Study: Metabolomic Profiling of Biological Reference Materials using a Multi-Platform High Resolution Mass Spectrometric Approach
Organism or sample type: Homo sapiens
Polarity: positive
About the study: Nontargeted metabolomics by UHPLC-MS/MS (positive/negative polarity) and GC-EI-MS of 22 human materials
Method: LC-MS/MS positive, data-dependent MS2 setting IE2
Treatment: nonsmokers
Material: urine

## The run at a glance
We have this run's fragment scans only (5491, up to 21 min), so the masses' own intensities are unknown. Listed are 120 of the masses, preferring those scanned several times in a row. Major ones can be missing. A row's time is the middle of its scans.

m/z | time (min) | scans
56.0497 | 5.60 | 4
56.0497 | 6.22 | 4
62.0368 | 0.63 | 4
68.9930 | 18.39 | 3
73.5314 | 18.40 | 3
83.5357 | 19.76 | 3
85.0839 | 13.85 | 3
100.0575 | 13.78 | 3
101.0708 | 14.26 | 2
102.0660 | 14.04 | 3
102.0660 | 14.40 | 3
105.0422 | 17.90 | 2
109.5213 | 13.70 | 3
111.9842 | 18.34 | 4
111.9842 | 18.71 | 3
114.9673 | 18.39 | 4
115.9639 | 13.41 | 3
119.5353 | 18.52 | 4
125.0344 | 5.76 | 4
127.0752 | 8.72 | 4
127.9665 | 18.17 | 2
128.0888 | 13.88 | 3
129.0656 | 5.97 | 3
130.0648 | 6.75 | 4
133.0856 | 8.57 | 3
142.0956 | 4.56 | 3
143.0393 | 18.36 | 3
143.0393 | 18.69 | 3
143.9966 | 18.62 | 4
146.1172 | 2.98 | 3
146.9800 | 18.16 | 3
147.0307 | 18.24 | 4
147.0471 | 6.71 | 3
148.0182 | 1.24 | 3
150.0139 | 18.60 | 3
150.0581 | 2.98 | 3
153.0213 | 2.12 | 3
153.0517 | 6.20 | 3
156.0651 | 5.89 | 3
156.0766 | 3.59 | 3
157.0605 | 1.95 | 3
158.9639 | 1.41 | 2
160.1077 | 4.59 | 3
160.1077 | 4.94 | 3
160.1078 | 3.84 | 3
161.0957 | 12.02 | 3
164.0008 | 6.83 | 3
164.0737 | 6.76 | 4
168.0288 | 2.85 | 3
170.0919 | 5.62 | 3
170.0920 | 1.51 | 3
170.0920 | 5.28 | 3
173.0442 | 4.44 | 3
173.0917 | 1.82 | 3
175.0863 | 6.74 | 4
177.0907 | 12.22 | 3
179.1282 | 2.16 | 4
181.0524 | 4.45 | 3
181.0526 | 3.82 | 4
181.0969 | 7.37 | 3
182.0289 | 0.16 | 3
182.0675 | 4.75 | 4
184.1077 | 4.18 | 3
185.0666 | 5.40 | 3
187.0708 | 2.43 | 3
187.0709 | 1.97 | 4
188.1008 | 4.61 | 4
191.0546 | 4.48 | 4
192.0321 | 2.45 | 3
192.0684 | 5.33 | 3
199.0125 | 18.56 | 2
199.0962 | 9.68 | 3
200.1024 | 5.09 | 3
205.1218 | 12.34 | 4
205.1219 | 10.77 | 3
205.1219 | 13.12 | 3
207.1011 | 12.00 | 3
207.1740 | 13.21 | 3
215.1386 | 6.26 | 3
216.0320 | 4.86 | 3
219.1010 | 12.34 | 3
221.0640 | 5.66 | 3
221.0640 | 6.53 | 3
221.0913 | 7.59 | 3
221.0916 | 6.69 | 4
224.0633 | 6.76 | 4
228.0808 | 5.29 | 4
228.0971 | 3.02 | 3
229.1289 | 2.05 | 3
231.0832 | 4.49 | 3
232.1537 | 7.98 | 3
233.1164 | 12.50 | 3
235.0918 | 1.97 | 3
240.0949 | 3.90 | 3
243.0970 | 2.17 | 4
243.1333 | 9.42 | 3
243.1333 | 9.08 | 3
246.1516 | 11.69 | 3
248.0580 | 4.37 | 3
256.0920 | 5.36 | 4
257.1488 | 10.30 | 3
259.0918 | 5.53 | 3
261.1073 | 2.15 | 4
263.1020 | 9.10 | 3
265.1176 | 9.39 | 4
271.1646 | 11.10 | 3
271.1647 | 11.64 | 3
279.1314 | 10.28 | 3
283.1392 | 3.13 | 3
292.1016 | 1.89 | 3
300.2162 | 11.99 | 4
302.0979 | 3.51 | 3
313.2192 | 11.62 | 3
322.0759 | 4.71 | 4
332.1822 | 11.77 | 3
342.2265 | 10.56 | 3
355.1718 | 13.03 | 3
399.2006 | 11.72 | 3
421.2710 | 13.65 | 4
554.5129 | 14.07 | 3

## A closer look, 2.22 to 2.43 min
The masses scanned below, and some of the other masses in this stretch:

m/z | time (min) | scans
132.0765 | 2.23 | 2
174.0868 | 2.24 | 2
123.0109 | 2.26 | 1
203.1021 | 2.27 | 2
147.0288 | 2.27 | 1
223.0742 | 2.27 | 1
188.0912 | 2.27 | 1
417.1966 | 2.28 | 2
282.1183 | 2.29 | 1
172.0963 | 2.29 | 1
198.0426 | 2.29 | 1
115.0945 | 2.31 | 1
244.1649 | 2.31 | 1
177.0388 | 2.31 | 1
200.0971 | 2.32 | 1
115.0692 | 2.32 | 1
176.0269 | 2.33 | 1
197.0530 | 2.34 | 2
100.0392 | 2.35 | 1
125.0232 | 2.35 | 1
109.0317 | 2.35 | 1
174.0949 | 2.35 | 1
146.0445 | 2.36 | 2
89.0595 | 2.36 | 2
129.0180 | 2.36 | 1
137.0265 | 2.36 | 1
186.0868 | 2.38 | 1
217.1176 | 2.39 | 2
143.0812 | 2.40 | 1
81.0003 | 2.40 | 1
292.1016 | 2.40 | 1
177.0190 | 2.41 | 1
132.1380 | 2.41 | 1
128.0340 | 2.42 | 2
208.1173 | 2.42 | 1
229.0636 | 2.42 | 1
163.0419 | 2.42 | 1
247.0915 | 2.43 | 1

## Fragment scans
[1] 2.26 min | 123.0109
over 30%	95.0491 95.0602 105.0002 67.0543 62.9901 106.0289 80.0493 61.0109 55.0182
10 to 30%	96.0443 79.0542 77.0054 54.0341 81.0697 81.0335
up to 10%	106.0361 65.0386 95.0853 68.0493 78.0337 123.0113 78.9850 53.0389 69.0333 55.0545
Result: Ion C3H7O3S+, likely [M+H]+ of C3H6O3S; structure open.

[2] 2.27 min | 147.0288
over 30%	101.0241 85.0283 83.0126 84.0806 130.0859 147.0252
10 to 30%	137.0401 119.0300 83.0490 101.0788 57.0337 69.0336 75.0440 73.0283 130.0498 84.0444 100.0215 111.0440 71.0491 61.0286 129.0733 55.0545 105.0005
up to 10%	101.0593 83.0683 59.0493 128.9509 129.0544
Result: Neutral losses: CH2O2 to 101.0241, CH2O2 + H2O to 83.0126, C2H2O3 to 73.0283, C3H2O3 to 61.0286. Small ions: 85.0283 C4H5O2+, 84.0444 C4H6NO+, 83.0126 C4H3O2+, 75.0440 C3H7O2+, 73.0283 C3H5O2+, 71.0491 C4H7O+, 69.0336 C4H5O+, 61.0286 C2H5O2+, 59.0493 C3H7O+, 57.0337 C3H5O+. Often a marker: 84.0444 (glutamate or glutamine fragment); isomers are possible. No confident formula. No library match.

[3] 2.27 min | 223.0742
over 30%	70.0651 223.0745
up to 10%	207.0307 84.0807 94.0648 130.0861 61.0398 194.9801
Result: Ion C7H15N2O4S+, likely [M+H]+ of C7H14N2O4S; structure open. Likely class: Carboxylic acids and derivatives.
Annotated peaks: 223.0745 C7H15N2O4S+ (precursor) | 84.0807 C5H10N+ | 70.0651 C4H8N+
Possible structures for C7H14N2O4S [M+H]+ (probability): 0.44 2-(pyrrolidine-2-carbonylamino)ethanesulfonic acid, O=C(NCCS(=O)(=O)O)C1CCCN1 | 0.56 other

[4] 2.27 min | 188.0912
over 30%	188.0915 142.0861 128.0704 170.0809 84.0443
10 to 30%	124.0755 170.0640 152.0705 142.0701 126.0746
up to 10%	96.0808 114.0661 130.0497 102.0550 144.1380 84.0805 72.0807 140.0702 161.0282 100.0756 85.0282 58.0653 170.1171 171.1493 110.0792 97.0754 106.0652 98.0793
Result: Ion C8H14NO4+, likely [M+H]+ of C8H13NO4; structure open.
Annotated peaks: 188.0915 C8H14NO4+ (precursor) | 170.0809 C8H12NO3+ (H2O lost) | 152.0705 C8H10NO2+ (2 H2O lost) | 142.0861 C7H12NO2+ (CH2O2 lost) | 140.0702 C7H10NO2+ (CH4O2 lost) | 130.0497 C5H8NO3+ (C3H6O lost) | 128.0704 C6H10NO2+ (C2H4O2 lost) | 124.0755 C7H10NO+ (CH2O2 + H2O lost) | 102.0550 C4H8NO2+ (C4H6O2 lost) | 100.0756 C5H10NO+ (C3H4O3 lost) | 96.0808 C6H10N+ (C2H4O4 lost) | 84.0805 C5H10N+ | 84.0443 C4H6NO+ | 72.0807 C4H10N+

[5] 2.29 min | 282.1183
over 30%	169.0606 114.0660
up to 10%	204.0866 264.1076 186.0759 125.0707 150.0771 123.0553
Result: Ion formula C10H20NO8+; adduct and structure open. A better scan would help confirm this. Much of the strong signal is not assigned to this ion.

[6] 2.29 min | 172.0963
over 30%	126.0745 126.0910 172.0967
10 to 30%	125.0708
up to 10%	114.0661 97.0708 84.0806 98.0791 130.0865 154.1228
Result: Ion C8H14NO3+, likely [M+H]+ of C8H13NO3; structure open.

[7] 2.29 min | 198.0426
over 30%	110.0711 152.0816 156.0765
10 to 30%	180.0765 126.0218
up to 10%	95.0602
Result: Small ions: 110.0711 C5H8N3+. Often a marker: 110.0711 (histidine immonium); isomers are possible. No confident formula. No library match.

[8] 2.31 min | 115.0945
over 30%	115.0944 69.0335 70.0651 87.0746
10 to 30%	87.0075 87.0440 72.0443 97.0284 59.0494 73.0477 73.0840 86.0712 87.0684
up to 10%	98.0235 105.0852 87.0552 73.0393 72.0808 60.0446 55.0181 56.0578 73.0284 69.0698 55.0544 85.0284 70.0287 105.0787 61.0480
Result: Ion formula probably C6H12NO+. The selected precursor is its M+1 isotope peak.

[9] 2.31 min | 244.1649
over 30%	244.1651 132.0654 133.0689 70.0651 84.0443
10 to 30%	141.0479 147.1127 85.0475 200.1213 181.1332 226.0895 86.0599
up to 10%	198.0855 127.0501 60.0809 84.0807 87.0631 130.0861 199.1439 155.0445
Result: Ion C11H22N3O3+, likely [M+H]+ of C11H21N3O3; structure open.
Annotated peaks: 244.1651 C11H22N3O3+ (precursor) | 199.1439 C10H19N2O2+ (CH3NO lost) | 181.1332 C10H17N2O+ (CH5NO2 lost) | 147.1127 C6H15N2O2+ (C5H7NO lost) | 132.0654 C5H10NO3+ | 130.0861 C6H12NO2+ | 127.0501 C5H7N2O2+ | 86.0599 C4H8NO+ | 84.0807 C5H10N+ | 84.0443 C4H6NO+ | 70.0651 C4H8N+ | 60.0809 C3H10N+
Possible structures for C11H21N3O3 [M+H]+ (probability): 0.49 N6-Prolyl-Lysine, NC(CCCCNC(=O)C1CCCN1)C(=O)O | 0.07 prolyllysine, NCCCCC(NC(=O)C1CCCN1)C(=O)O | 0.44 other

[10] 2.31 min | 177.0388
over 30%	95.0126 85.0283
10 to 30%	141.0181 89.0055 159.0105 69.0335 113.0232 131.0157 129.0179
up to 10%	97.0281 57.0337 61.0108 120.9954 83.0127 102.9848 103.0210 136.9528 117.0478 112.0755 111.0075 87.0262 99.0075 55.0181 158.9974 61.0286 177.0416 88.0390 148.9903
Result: Level 3: C6H8O6 | [M+H]+ | Ascorbic acid or isomer | O=C1OC(C(O)CO)C(O)=C1O Ambiguous: OCC(O)c1oc(O)c(O)c1O fits too. Belongs to Organoheterocyclic compounds / Dihydrofurans.
Annotated peaks: 141.0181 C6H5O4+ (2 H2O lost) | 129.0179 C5H5O4+ (CH4O2 lost) | 113.0232 C5H5O3+ (CH2O2 + H2O lost) | 111.0075 C5H3O3+ | 97.0281 C5H5O2+ (CH4O4 lost) | 95.0126 C5H3O2+ | 85.0283 C4H5O2+ (C2H4O4 lost) | 83.0127 C4H3O2+ (C2H6O4 lost) | 69.0335 C4H5O+ | 57.0337 C3H5O+ | 55.0181 C3H3O+

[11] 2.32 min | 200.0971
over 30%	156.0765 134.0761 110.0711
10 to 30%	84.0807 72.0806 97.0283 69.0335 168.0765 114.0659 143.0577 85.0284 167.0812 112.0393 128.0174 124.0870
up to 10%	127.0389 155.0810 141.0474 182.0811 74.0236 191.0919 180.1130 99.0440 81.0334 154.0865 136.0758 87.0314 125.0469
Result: Small ions: 124.0870 C6H10N3+, 110.0711 C5H8N3+. Often a marker: 110.0711 (histidine immonium); isomers are possible. No confident formula. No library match.

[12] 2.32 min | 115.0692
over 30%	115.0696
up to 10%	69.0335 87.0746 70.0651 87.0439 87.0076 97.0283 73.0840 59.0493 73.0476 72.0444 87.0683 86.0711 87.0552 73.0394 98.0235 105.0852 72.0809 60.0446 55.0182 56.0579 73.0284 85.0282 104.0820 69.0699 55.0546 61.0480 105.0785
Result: Ion formula C4H8N3O+; adduct and structure open. The selected precursor is its M+1 isotope peak.

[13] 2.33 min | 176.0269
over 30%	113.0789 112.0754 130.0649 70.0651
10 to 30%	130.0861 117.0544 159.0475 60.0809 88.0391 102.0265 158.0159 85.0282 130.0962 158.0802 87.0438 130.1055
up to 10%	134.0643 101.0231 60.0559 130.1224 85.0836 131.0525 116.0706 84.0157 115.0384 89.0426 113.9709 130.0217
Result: Neutral losses: H2O to 158.0159, C2H2O3 to 102.0265. No confident formula. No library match.

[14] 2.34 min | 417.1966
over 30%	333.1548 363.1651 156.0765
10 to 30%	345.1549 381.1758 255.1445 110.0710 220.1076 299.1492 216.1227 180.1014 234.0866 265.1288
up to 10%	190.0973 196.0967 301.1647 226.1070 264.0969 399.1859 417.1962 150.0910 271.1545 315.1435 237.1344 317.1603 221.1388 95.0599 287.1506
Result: Ion C17H29N4O8+, likely [M+H]+ of C17H28N4O8; structure open. Likely class: Carboxylic acids and derivatives.
Annotated peaks: 417.1962 C17H29N4O8+ (precursor) | 399.1859 C17H27N4O7+ (H2O lost) | 381.1758 C17H25N4O6+ (2 H2O lost) | 363.1651 C17H23N4O5+ (3 H2O lost) | 317.1603 C16H21N4O3+ | 315.1435 C15H23O7+ | 287.1506 C15H19N4O2+ | 265.1288 C12H17N4O3+ | 255.1445 C11H19N4O3+ | 237.1344 C11H17N4O2+ | 226.1070 C11H16NO4+ | 220.1076 C11H14N3O2+ | 216.1227 C10H18NO4+ | 196.0967 C10H14NO3+ | 190.0973 C10H12N3O+ | 180.1014 C10H14NO2+ | 156.0765 C6H10N3O2+ | 150.0910 C9H12NO+ | 110.0710 C5H8N3+ | 95.0599 C5H7N2+
Possible structures for C17H28N4O8 [M+H]+ (probability): 0.09 CC(C)C(NCC(=O)C(O)C(O)C(O)CO)C(=O)NC(Cc1cnc[nH]1)C(=O)O (in silico) | 0.08 CC(C)C(NCC1(O)OCC(O)C(O)C1O)C(=O)NC(Cc1cnc[nH]1)C(=O)O | 0.06 CC(C)C(NCC1(O)OC(CO)C(O)C1O)C(=O)NC(Cc1cnc[nH]1)C(=O)O | 0.77 other

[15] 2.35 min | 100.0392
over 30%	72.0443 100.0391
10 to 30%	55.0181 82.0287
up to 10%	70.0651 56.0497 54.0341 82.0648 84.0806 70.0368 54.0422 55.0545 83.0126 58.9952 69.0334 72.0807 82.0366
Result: Ion C4H6NO2+, likely [M+H]+ of C4H5NO2; structure open.
Annotated peaks: 100.0391 C4H6NO2+ (precursor) | 82.0287 C4H4NO+ (H2O lost) | 72.0443 C3H6NO+ (CO lost) | 56.0497 C3H6N+ (CO2 lost) | 55.0181 C3H3O+ (CH3NO lost) | 54.0341 C3H4N+ (CH2O2 lost)
Possible structures for C4H5NO2 [M+H]+ (probability): 0.17 Succinimide, O=C1CCC(=O)N1 | 0.12 5-iminooxolan-2-one, N=C1CCC(=O)O1 | 0.71 other

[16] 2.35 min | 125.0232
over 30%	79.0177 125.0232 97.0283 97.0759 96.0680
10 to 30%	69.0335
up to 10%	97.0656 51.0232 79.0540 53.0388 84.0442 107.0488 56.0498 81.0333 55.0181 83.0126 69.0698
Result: Ion C6H5O3+, likely [M+H]+ of C6H4O3; structure open.
Annotated peaks: 125.0232 C6H5O3+ (precursor) | 97.0283 C5H5O2+ (CO lost) | 79.0177 C5H3O+ (CH2O2 lost) | 69.0335 C4H5O+ (C2O2 lost) | 53.0388 C4H5+ (C2O3 lost) | 51.0232 C4H3+ (C2H2O3 lost)
Possible structures for C6H4O3 [M+H]+ (probability): 0.06 2,5-Furandicarboxaldehyde, O=Cc1ccc(C=O)o1 | 0.04 6-oxopyran-3-carbaldehyde, O=Cc1ccc(=O)oc1 | 0.04 2-(5-oxofuran-2-ylidene)acetaldehyde, O=CC=C1C=CC(=O)O1 | 0.03 7,8-dioxabicyclo[4.2.0]octa-1,3,5-trien-2-ol, Oc1cccc2ooc12 | 0.83 other

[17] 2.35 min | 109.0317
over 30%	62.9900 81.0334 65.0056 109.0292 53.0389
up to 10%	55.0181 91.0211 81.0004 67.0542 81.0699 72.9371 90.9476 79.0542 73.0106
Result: Neutral losses: C2H6O to 62.9900. No confident formula. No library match.

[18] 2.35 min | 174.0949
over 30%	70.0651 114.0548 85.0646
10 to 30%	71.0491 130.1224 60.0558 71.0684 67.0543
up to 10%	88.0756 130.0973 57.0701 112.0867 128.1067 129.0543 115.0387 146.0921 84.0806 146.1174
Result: Small ions: 88.0756 C4H10NO+, 85.0646 C5H9O+, 71.0491 C4H7O+, 70.0651 C4H8N+, 67.0543 C5H7+. Often a marker: 70.0651 (proline immonium); isomers are possible. No confident formula. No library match.

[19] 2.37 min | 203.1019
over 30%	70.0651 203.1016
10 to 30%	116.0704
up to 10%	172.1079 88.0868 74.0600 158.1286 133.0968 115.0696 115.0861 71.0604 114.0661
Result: Ion C8H15N2O4+, likely [M+H]+ of C8H14N2O4; structure open. Likely class: Carboxylic acids and derivatives.
Annotated peaks: 203.1016 C8H15N2O4+ (precursor) | 116.0704 C5H10NO2+ (C3H5NO2 lost) | 74.0600 C3H8NO+ | 70.0651 C4H8N+

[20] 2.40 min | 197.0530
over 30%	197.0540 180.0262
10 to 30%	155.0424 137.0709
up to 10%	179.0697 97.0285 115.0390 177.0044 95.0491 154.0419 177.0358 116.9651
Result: Ion formula probably C6H10N2NaO4+.
Annotated peaks: 197.0540 C6H10N2NaO4+ (precursor) | 180.0262 C6H7NNaO4+ (NH3 lost) | 155.0424 C4H8N2NaO3+ (C2H2O lost) | 115.0390 C5H7O3+ (CH3N2NaO lost) | 97.0285 C5H5O2+ | 95.0491 C6H7O+

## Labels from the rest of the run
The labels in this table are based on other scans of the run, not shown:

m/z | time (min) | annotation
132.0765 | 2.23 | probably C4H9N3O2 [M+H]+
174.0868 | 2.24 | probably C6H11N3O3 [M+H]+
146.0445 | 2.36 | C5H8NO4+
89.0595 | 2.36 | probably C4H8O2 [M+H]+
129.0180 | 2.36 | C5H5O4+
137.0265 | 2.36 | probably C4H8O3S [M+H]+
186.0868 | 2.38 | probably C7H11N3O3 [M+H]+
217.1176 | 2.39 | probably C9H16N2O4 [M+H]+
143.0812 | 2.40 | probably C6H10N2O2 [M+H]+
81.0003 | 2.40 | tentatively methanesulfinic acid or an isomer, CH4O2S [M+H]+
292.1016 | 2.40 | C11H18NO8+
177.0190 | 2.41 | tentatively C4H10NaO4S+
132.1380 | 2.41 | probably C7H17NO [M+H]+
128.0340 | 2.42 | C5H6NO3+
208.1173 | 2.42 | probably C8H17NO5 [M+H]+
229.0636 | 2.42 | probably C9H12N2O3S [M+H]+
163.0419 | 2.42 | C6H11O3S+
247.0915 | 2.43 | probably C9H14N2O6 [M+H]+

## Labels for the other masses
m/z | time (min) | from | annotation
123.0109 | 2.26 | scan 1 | probably C3H6O3S [M+H]+
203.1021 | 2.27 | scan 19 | probably C8H14N2O4 [M+H]+
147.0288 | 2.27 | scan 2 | unknown
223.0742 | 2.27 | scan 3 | probably C7H14N2O4S [M+H]+
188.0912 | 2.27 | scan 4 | probably C8H13NO4 [M+H]+
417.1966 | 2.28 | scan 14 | probably C17H28N4O8 [M+H]+
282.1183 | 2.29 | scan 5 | probably C10H20NO8+ (the spectrum may be mixed)
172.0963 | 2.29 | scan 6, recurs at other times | probably C8H13NO3 [M+H]+ (perhaps background, or a peak's tail)
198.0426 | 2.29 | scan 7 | unknown
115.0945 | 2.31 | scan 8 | perhaps an isotope peak of C6H12NO+
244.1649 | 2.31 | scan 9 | probably C11H21N3O3 [M+H]+
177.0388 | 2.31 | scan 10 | tentatively Ascorbic acid or an isomer, C6H8O6 [M+H]+
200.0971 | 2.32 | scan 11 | unknown
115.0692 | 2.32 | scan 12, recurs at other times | perhaps an isotope peak of C4H8N3O+ (perhaps background, or a peak's tail)
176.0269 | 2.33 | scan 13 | unknown
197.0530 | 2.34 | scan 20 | tentatively C6H10N2NaO4+
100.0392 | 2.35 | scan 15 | probably C4H5NO2 [M+H]+
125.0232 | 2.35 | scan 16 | probably C6H4O3 [M+H]+
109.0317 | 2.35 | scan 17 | unknown
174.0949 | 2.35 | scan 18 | unknown